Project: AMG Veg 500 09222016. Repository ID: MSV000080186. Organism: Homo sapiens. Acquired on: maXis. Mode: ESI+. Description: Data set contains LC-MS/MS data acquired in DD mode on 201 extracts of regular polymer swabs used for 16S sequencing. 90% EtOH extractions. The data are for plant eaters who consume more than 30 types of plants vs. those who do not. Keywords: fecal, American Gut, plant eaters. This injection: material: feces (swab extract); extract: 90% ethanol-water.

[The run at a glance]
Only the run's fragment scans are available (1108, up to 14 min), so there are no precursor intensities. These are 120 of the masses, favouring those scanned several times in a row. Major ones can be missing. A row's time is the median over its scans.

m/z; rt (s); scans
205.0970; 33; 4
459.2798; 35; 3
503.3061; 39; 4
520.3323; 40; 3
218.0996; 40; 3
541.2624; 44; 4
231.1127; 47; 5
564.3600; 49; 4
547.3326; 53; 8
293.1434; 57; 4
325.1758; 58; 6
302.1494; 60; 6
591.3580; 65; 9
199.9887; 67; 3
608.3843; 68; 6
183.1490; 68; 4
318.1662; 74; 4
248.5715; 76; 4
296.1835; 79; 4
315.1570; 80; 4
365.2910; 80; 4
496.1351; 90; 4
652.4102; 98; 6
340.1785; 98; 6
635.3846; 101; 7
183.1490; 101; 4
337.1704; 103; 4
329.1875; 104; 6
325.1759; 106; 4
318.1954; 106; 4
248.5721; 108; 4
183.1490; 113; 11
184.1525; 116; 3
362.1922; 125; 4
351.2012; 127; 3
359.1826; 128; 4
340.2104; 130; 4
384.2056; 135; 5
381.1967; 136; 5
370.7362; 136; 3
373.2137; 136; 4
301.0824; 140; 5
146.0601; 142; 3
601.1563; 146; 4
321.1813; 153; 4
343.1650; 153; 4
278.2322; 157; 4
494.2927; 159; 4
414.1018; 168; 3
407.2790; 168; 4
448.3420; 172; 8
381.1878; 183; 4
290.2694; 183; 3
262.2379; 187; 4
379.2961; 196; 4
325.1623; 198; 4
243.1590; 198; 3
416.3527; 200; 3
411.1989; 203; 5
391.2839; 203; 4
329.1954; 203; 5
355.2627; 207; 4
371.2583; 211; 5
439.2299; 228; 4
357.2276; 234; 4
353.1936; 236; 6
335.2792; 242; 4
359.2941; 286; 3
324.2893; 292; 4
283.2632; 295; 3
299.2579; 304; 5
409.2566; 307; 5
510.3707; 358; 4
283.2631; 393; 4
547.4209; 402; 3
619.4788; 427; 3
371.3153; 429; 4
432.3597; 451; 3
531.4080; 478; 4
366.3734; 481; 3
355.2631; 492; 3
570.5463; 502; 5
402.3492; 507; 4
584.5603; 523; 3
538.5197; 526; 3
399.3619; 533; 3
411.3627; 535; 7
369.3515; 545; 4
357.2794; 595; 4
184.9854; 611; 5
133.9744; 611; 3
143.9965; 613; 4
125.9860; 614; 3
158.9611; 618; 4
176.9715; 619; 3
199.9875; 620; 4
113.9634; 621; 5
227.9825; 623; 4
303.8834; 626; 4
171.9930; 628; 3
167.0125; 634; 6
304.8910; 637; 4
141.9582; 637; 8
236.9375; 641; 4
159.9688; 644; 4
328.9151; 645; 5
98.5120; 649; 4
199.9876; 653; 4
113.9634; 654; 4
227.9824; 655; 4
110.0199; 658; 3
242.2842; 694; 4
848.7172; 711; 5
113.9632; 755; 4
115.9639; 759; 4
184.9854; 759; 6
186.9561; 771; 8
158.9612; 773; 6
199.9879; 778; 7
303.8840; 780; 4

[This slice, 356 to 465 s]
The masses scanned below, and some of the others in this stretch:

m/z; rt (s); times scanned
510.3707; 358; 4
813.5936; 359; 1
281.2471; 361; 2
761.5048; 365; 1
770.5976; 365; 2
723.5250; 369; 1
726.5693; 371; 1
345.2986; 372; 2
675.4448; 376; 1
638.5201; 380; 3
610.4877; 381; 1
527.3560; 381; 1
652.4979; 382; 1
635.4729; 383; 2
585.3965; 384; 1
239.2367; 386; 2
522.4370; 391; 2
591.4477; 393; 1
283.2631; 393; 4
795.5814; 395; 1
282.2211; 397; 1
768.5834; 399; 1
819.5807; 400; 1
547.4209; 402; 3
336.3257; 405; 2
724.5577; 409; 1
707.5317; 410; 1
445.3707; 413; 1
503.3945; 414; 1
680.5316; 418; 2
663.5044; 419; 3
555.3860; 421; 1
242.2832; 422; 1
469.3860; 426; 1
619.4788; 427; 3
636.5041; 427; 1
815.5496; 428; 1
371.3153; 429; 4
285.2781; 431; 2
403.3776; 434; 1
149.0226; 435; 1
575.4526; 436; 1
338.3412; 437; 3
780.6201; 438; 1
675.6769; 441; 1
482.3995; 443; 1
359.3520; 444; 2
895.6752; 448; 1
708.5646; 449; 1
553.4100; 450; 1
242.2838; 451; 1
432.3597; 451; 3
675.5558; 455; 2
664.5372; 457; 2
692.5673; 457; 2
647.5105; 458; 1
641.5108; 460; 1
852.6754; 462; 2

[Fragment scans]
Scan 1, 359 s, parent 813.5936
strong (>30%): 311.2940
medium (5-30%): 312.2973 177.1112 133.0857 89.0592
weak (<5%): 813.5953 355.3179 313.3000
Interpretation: Tentatively CCCCCCCCCCCCCCCCCC(=O)OCCOCCOCCOCCOCCOCCOCCOCCOCCOCCOCCOCCO or a related isomer (C42H84O14, [M+H]+). Class: Fatty Acyls.
Peaks:
  89.0592 C4H9O2+
  133.0857 C6H13O3+
  177.1112 C8H17O4+
  311.2940 C20H39O2+
  813.5953 C42H85O14+ (precursor)

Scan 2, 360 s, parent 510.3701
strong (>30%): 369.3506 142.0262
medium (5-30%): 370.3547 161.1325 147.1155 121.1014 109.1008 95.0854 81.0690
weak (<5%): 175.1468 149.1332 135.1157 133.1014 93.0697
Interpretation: C29H52NO4P, [M+H]+, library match (level 2). SMILES CC(C)CCCC(C)C1CCC2C3CC=C4CC(OP(=O)(O)OCCN)CCC4(C)C3CCC12C No standard was run, so an isomer is possible.
Peaks:
  81.0690 C6H9+
  93.0697 C7H9+
  95.0854 C7H11+
  109.1008 C8H13+
  121.1014 C9H13+
  133.1014 C10H13+
  135.1157 C10H15+
  142.0262 C2H9NO4P+
  147.1155 C11H15+
  149.1332 C11H17+
  161.1325 C12H17+
  175.1468 C13H19+
  369.3506 C27H45+ (piece *C1CCC2(C)C(=CCC3C2CCC2(C)C(C(C)CCCC(C)C)CCC32)C1)

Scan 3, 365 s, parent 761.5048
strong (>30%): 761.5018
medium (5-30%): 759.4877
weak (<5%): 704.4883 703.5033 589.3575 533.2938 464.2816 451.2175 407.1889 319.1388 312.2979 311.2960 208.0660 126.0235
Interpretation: Ion formula probably C38H74NaO13+. This scan alone may not settle the call.

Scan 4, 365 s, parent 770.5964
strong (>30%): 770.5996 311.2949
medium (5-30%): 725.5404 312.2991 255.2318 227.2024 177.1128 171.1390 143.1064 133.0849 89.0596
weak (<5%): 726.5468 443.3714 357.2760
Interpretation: Tentatively CCCCCCCCCCCCCCCCCC(=O)OCCOCCOCCOCCOCCOCCOCCOCCOCCOCCOCC or a related isomer (C40H80O12, [M+NH4]+).
Peaks:
  89.0596 C4H9O2+
  133.0849 C6H13O3+
  143.1064 C8H15O2+
  255.2318 C16H31O2+
  311.2949 C20H39O2+
  725.5404 C38H77O12+
  770.5996 C40H84NO12+ (precursor)

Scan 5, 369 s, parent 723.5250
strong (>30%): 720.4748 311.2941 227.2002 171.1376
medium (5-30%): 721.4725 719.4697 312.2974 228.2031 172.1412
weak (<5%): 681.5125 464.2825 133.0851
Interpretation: Tentatively CCCCCCCCCCCC(=O)OCCOCCOCCOCCOCCOCCOCCOCCOCCOC(=O)CCCCCCC or a related isomer (C38H74O12, [M+H]+).
Peaks:
  171.1376 C10H19O2+
  227.2002 C14H27O2+
  311.2941 C20H39O2+
  681.5125 C36H73O11+

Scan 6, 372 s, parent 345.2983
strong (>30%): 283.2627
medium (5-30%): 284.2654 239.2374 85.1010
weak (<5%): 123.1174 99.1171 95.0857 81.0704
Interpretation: [M+H]+ of C20H40O4; probably 2-(2-hydroxyethoxy)ethyl hexadecanoate, CCCCCCCCCCCCCCCC(=O)OCCOCCO or a near isomer. Class: Fatty Acyls.
Peaks:
  85.1010 C6H13+
  239.2374 C16H31O+
  283.2627 C18H35O2+

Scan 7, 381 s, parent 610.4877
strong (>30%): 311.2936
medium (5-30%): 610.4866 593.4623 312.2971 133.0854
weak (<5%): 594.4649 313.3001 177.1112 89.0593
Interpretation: Tentatively CCCCCCCCCCCCCCCCCC(=O)OCCOCCOCCOCCOCCOCCOCCO or a related isomer (C32H64O9, [M+NH4]+). Class: Fatty Acyls.
Peaks:
  311.2936 C20H39O2+
  593.4623 C32H65O9+
  610.4866 C32H68NO9+ (precursor)

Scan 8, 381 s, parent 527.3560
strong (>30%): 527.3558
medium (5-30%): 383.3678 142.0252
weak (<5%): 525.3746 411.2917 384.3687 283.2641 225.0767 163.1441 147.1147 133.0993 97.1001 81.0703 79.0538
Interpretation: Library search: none. No confident formula. Low-mass fragments fit 163.1441 C7H19N2O2+, 81.0703 C6H9+, 79.0538 C6H7+.

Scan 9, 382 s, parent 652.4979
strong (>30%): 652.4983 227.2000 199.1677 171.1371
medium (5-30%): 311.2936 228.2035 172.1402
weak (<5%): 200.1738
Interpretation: Tentatively CCCCCCCCCCCC(=O)OCCOCCOCCOCCOCCOCCOCCOC(=O)CCCCCCC or a related isomer (C34H66O10, [M+NH4]+). Class: Fatty Acyls.
Peaks:
  171.1371 C10H19O2+
  227.2000 C14H27O2+
  311.2936 C20H39O2+
  652.4983 C34H70NO10+ (precursor)

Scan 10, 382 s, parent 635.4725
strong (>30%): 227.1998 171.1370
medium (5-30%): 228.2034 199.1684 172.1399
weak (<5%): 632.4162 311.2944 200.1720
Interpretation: Appears at about the same time as scan 9, and the two masses fit one molecule, C34H66O10, as [M+NH4]+ there and [M+H]+ here. Tentatively CCCCCCCCCCCC(=O)OCCOCCOCCOCCOCCOCCOCCOC(=O)CCCCCCC or a related isomer (C34H66O10, [M+H]+).
Peaks:
  171.1370 C10H19O2+
  199.1684 C12H23O2+
  227.1998 C14H27O2+
  311.2944 C20H39O2+

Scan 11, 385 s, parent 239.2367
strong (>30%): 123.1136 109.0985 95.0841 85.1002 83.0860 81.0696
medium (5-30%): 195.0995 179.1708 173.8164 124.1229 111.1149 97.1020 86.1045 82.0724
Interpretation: Ion formula C16H31O+; adduct and structure open. This scan alone may not settle the call.

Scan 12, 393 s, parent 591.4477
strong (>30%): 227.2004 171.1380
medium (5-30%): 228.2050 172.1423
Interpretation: [M+H]+ of C32H62O9; probably CCCCCCCCCCCC(=O)OCCOCCOCCOCCOCCOCCOC(=O)CCCCCCC or a near isomer.
Peaks:
  171.1380 C10H19O2+
  227.2004 C14H27O2+

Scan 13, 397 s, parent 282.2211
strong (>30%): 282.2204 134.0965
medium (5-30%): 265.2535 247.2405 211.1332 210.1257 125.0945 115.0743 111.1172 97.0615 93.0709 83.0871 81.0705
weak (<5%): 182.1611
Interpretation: Tentatively DBDPA, CC(C)(C)c1ccc(Nc2ccc(C(C)(C)C)cc2)cc1 or a related isomer (C20H27N, [M+H]+).

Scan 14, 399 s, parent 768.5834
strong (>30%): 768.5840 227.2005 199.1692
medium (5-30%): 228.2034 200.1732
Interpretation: [M+NH4]+ of C40H78O12; probably CCCCCCCCCCCC(=O)OCCOCCOCCOCCOCCOCCOCCOCCOCCOC(=O)CCCCCCCCC or a near isomer. Class: Glycerolipids.
Peaks:
  199.1692 C12H23O2+
  227.2005 C14H27O2+
  768.5840 C40H82NO12+ (precursor)

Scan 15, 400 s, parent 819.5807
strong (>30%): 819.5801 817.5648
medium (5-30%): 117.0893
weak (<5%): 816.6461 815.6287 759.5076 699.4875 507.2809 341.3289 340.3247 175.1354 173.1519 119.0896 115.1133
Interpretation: Ion formula probably C42H84NaO13+. This ion alone may not settle the call.

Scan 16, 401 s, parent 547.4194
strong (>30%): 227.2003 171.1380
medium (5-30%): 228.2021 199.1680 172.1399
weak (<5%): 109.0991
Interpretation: Tentatively CCCCCCCCCCCC(=O)OCCOCCOCCOCCOCCOC(=O)CCCCCCC or a related isomer (C30H58O8, [M+H]+). Class: Glycerolipids.
Peaks:
  171.1380 C10H19O2+
  199.1680 C12H23O2+
  227.2003 C14H27O2+

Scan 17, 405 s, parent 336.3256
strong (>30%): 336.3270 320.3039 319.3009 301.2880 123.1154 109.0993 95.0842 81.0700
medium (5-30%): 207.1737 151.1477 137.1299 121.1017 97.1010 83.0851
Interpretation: Ion formula C22H42NO+; adduct and structure open.

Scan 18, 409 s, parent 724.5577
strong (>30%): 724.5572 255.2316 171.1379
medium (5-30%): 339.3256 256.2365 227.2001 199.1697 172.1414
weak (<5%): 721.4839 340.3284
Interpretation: Ion C38H78NO11+, likely [M+NH4]+ of C38H74O11; structure open. Class: Glycerolipids.
Chance of each structure for C38H74O11 [M+NH4]+:
  CCCCCCCCCCCCCC(=O)OCCOCCOCCOCCOCCOCCOCCOCCOC(=O)CCCCCCC (in silico) (18%)
  CCCCCCCCCCCC(=O)OCCOCCOCCOCCOCCOCCOCCOCCOC(=O)CCCCCCCCC (4%)
  none of these (78%)
Peaks:
  171.1379 C10H19O2+
  199.1697 C12H23O2+
  227.2001 C14H27O2+
  255.2316 C16H31O2+
  339.3256 C22H43O2+
  724.5572 C38H78NO11+ (precursor)

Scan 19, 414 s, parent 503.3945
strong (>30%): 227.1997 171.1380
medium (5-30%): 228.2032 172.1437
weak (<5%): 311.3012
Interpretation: Tentatively CCCCCCCCCCCC(=O)OCCOCCOCCOCCOC(=O)CCCCCCC or a related isomer (C28H54O7, [M+H]+).
Peaks:
  171.1380 C10H19O2+
  227.1997 C14H27O2+

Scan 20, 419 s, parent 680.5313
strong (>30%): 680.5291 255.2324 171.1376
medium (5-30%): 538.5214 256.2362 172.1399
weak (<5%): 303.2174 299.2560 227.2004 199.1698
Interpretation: Ion C36H74NO10+, likely [M+NH4]+ of C36H70O10; structure open.

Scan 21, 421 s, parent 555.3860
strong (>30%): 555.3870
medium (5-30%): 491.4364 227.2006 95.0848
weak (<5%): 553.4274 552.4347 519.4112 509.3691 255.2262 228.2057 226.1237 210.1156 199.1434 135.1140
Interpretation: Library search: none. No confident formula. Low-mass fragments fit 95.0848 C7H11+.

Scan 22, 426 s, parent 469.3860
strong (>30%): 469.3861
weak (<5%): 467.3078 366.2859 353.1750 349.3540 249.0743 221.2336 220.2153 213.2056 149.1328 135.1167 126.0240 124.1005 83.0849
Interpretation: Ion formula probably C26H54NaO5+. This ion alone may not settle the call.

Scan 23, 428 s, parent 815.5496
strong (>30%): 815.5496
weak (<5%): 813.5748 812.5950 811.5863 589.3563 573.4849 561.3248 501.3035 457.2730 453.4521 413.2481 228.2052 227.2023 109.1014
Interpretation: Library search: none. No confident formula. Low-mass fragments fit 109.1014 C8H13+.

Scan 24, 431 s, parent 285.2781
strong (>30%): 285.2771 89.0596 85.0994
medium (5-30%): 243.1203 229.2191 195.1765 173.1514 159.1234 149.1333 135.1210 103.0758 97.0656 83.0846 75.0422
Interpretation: Ion formula C18H37O2+; adduct and structure open.

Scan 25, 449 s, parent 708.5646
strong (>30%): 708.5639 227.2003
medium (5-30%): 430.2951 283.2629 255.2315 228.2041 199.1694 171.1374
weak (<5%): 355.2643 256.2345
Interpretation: Tentatively CCCCCCCCCCCC(=O)OCCOCCOCCOCCOCCOCCOCCOC(=O)CCCCCCCCCCC or a related isomer (C38H74O10, [M+NH4]+). Class: Glycerolipids.
Peaks:
  171.1374 C10H19O2+
  199.1694 C12H23O2+
  227.2003 C14H27O2+
  255.2315 C16H31O2+
  283.2629 C18H35O2+
  708.5639 C38H78NO10+ (precursor)

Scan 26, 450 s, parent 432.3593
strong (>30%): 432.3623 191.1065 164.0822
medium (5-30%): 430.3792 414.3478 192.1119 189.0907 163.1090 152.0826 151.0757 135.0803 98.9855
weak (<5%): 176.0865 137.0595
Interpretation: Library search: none. Ranked ion formulas (unconfirmed): C24H51NO3P+ 0.33; C26H46N3O2+ 0.08. Low-mass fragments fit 151.0757 C9H11O2+, 135.0803 C9H11O+.

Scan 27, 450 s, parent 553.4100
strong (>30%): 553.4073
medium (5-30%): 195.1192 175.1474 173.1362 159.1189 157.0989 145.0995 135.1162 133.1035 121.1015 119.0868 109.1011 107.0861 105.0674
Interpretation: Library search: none. No confident formula. Low-mass fragments fit 135.1162 C10H15+, 121.1015 C9H13+, 109.1011 C8H13+.

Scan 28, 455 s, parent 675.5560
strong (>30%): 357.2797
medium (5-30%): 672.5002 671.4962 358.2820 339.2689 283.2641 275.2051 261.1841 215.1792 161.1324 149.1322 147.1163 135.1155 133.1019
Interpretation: Ion C42H75O6+, likely [M+H]+ of C42H74O6; structure open.

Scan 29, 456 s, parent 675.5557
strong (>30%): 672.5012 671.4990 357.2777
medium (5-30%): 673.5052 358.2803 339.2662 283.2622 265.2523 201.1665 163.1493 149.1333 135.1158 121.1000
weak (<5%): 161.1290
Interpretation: Ion C42H75O6+, likely [M+H]+ of C42H74O6; structure open. Some main peaks are unassigned, so the spectrum may be mixed.

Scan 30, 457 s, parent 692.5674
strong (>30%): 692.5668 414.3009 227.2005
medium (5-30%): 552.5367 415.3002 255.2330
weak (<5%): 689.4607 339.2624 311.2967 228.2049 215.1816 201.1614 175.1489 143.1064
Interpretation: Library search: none. No confident formula. Low-mass fragments fit 143.1064 C8H15O2+.

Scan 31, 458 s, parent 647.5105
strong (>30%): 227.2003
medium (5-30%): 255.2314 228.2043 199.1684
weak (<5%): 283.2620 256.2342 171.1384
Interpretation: Ion formula probably C36H71O9+. This ion alone may not settle the call.
Peaks:
  199.1684 C12H23O2+
  227.2003 C14H27O2+
  255.2314 C16H31O2+

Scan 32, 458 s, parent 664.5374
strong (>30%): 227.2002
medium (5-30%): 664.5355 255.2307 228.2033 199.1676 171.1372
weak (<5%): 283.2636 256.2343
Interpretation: Tentatively CCCCCCCCCCCCCCCC(=O)OCCOCCOCCOCCOCCOCCOC(=O)CCCCCCC or a related isomer (C36H70O9, [M+NH4]+).
Chance of each structure for C36H70O9 [M+NH4]+:
  CCCCCCCCCCCCCCCC(=O)OCCOCCOCCOCCOCCOCCOC(=O)CCCCCCC (26%)
  CCCCCCCCCCCC(=O)OCCOCCOCCOCCOCCOCCOC(=O)CCCCCCCCCCC (26%)
  CCCCCCCCCCCCCC(=O)OCCOCCOCCOCCOCCOCCOC(=O)CCCCCCCCC (in silico) (4%)
  none of these (44%)
Peaks:
  171.1372 C10H19O2+
  227.2002 C14H27O2+
  255.2307 C16H31O2+
  664.5355 C36H74NO9+ (precursor)

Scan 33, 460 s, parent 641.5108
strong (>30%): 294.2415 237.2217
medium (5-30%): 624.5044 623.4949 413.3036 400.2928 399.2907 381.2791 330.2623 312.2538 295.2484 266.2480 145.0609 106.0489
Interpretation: Ion C36H69N2O7+, likely [M+H]+ of C36H68N2O7; structure open. Class: Carboxylic acids and derivatives.
Chance of each structure for C36H68N2O7 [M+H]+:
  Topostin D (D640), CCCCCCCCCCCCCC(CC(=O)NCC(=O)NC(CO)C(=O)O)OC(=O)CCCCCCCCCCCC(C)C (21%)
  CC(C)CCCCCCCCCCCC(=O)OC(CCCCCCCCCCC(C)C)CC(=O)NCC(=O)NC(CO)C(=O)O (20%)
  NAGlySer 15:0/16:0, CCCCCCCCCCCCCCC(=O)OC(CCCCCCCC)CCCCCCC(=O)NCC(=O)NC(CO)C(=O)O (13%)
  none of these (46%)
Peaks:
  106.0489 C3H8NO3+
  145.0609 C5H9N2O3+
  237.2217 C16H29O+
  266.2480 C17H32NO+
  294.2415 C18H32NO2+
  312.2538 C18H34NO3+
  330.2623 C18H36NO4+

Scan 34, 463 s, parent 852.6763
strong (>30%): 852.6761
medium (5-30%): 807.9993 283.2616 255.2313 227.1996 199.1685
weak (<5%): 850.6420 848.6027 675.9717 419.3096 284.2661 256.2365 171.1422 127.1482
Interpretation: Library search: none. No confident formula. Low-mass fragments fit 127.1482 C9H19+.

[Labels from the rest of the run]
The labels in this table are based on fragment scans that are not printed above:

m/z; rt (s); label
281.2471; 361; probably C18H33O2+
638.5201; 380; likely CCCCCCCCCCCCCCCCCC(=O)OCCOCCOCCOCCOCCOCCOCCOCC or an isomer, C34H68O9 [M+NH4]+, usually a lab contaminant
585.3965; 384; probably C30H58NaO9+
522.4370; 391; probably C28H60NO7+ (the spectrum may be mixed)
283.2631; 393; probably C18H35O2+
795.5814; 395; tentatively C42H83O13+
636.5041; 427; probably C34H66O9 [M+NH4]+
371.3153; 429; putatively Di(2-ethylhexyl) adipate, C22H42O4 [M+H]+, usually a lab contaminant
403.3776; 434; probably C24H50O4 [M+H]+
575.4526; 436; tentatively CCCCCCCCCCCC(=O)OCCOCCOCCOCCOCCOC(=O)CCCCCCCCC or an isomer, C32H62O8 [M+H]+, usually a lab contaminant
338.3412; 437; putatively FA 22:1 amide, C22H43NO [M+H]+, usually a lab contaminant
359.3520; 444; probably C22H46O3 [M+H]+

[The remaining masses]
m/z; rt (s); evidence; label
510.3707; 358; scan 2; putatively CC(C)CCCC(C)C1CCC2C3CC=C4CC(OP(=O)(O)OCCN)CCC4(C)C3CCC12C, C29H52NO4P [M+H]+
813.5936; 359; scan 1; tentatively CCCCCCCCCCCCCCCCCC(=O)OCCOCCOCCOCCOCCOCCOCCOCCOCCOCCOCCOCCO or an isomer, C42H84O14 [M+H]+, usually a lab contaminant
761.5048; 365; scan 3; tentatively C38H74NaO13+
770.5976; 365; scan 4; tentatively CCCCCCCCCCCCCCCCCC(=O)OCCOCCOCCOCCOCCOCCOCCOCCOCCOCCOCC or an isomer, C40H80O12 [M+NH4]+, usually a lab contaminant
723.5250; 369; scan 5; tentatively CCCCCCCCCCCC(=O)OCCOCCOCCOCCOCCOCCOCCOCCOCCOC(=O)CCCCCCC or an isomer, C38H74O12 [M+H]+, usually a lab contaminant
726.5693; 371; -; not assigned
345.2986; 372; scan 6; likely 2-(2-hydroxyethoxy)ethyl hexadecanoate or an isomer, C20H40O4 [M+H]+, usually a lab contaminant
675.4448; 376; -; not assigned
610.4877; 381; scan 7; tentatively CCCCCCCCCCCCCCCCCC(=O)OCCOCCOCCOCCOCCOCCOCCO or an isomer, C32H64O9 [M+NH4]+, usually a lab contaminant
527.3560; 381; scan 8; not assigned
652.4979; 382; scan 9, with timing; probably [M+NH4]+ of the molecule that gives 635.4729 (C34H66O10), usually a lab contaminant
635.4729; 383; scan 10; tentatively CCCCCCCCCCCC(=O)OCCOCCOCCOCCOCCOCCOCCOC(=O)CCCCCCC or an isomer, C34H66O10 [M+H]+, usually a lab contaminant
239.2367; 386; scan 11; probably C16H31O+
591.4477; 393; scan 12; likely CCCCCCCCCCCC(=O)OCCOCCOCCOCCOCCOCCOC(=O)CCCCCCC or an isomer, C32H62O9 [M+H]+, usually a lab contaminant
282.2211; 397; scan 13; tentatively DBDPA or an isomer, C20H27N [M+H]+, usually a lab contaminant
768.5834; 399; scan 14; likely CCCCCCCCCCCC(=O)OCCOCCOCCOCCOCCOCCOCCOCCOCCOC(=O)CCCCCCCCC or an isomer, C40H78O12 [M+NH4]+, usually a lab contaminant
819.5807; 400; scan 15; tentatively C42H84NaO13+
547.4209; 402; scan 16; tentatively CCCCCCCCCCCC(=O)OCCOCCOCCOCCOCCOC(=O)CCCCCCC or an isomer, C30H58O8 [M+H]+, usually a lab contaminant
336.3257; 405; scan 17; probably C22H42NO+
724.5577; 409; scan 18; probably C38H74O11 [M+NH4]+
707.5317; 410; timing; probably [M+H]+ of the molecule that gives 724.5577 (C38H74O11)
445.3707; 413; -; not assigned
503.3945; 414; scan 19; tentatively CCCCCCCCCCCC(=O)OCCOCCOCCOCCOC(=O)CCCCCCC or an isomer, C28H54O7 [M+H]+, usually a lab contaminant
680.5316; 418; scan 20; probably C36H70O10 [M+NH4]+
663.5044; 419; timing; probably [M+H]+ of the molecule that gives 680.5316 (C36H70O10)
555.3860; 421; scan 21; not assigned
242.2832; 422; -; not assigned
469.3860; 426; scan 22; tentatively C26H54NaO5+
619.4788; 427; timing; probably [M+H]+ of the molecule that gives 636.5041 (C34H66O9)
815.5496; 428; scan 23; not assigned
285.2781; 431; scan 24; probably C18H37O2+
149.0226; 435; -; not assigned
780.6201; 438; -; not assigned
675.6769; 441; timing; probably [2M+H]+ of the molecule that gives 338.3412 (putatively FA 22:1 amide), usually a lab contaminant
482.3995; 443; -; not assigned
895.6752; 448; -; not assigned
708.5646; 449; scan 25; tentatively CCCCCCCCCCCC(=O)OCCOCCOCCOCCOCCOCCOCCOC(=O)CCCCCCCCCCC or an isomer, C38H74O10 [M+NH4]+, usually a lab contaminant
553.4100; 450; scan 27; not assigned
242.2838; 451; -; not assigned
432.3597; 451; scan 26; not assigned
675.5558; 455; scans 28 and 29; probably C42H74O6 [M+H]+
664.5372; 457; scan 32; tentatively CCCCCCCCCCCCCCCC(=O)OCCOCCOCCOCCOCCOCCOC(=O)CCCCCCC or an isomer, C36H70O9 [M+NH4]+, usually a lab contaminant
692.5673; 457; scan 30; not assigned
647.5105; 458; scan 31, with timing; probably [M+H]+ of the molecule that gives 664.5372 (C36H70O9), usually a lab contaminant
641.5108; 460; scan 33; probably C36H68N2O7 [M+H]+
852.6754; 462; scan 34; not assigned

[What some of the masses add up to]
- At 383 s, 2 masses probably come from one molecule, tentatively CCCCCCCCCCCC(=O)OCCOCCOCCOCCOCCOCCOCCOC(=O)CCCCCCC or an isomer (C34H66O10), usually a lab contaminant: 635.4729 [M+H]+ and 652.4979 [M+NH4]+.
- At 409 s, 2 masses probably come from one molecule, C38H74O11: 724.5577 [M+NH4]+ and 707.5317 [M+H]+.
- At 418 s, 2 masses probably come from one molecule, C36H70O10: 680.5316 [M+NH4]+ and 663.5044 [M+H]+.
- At 427 s, 2 masses probably come from one molecule, C34H66O9: 636.5041 [M+NH4]+ and 619.4788 [M+H]+.
- At 437 s, 2 masses probably come from one molecule, putatively FA 22:1 amide (C22H43NO), usually a lab contaminant: 338.3412 [M+H]+ and 675.6769 [2M+H]+.
- At 457 s, 2 masses probably come from one molecule, tentatively CCCCCCCCCCCCCCCC(=O)OCCOCCOCCOCCOCCOCCOC(=O)CCCCCCC or an isomer (C36H70O9), usually a lab contaminant: 664.5372 [M+NH4]+ and 647.5105 [M+H]+.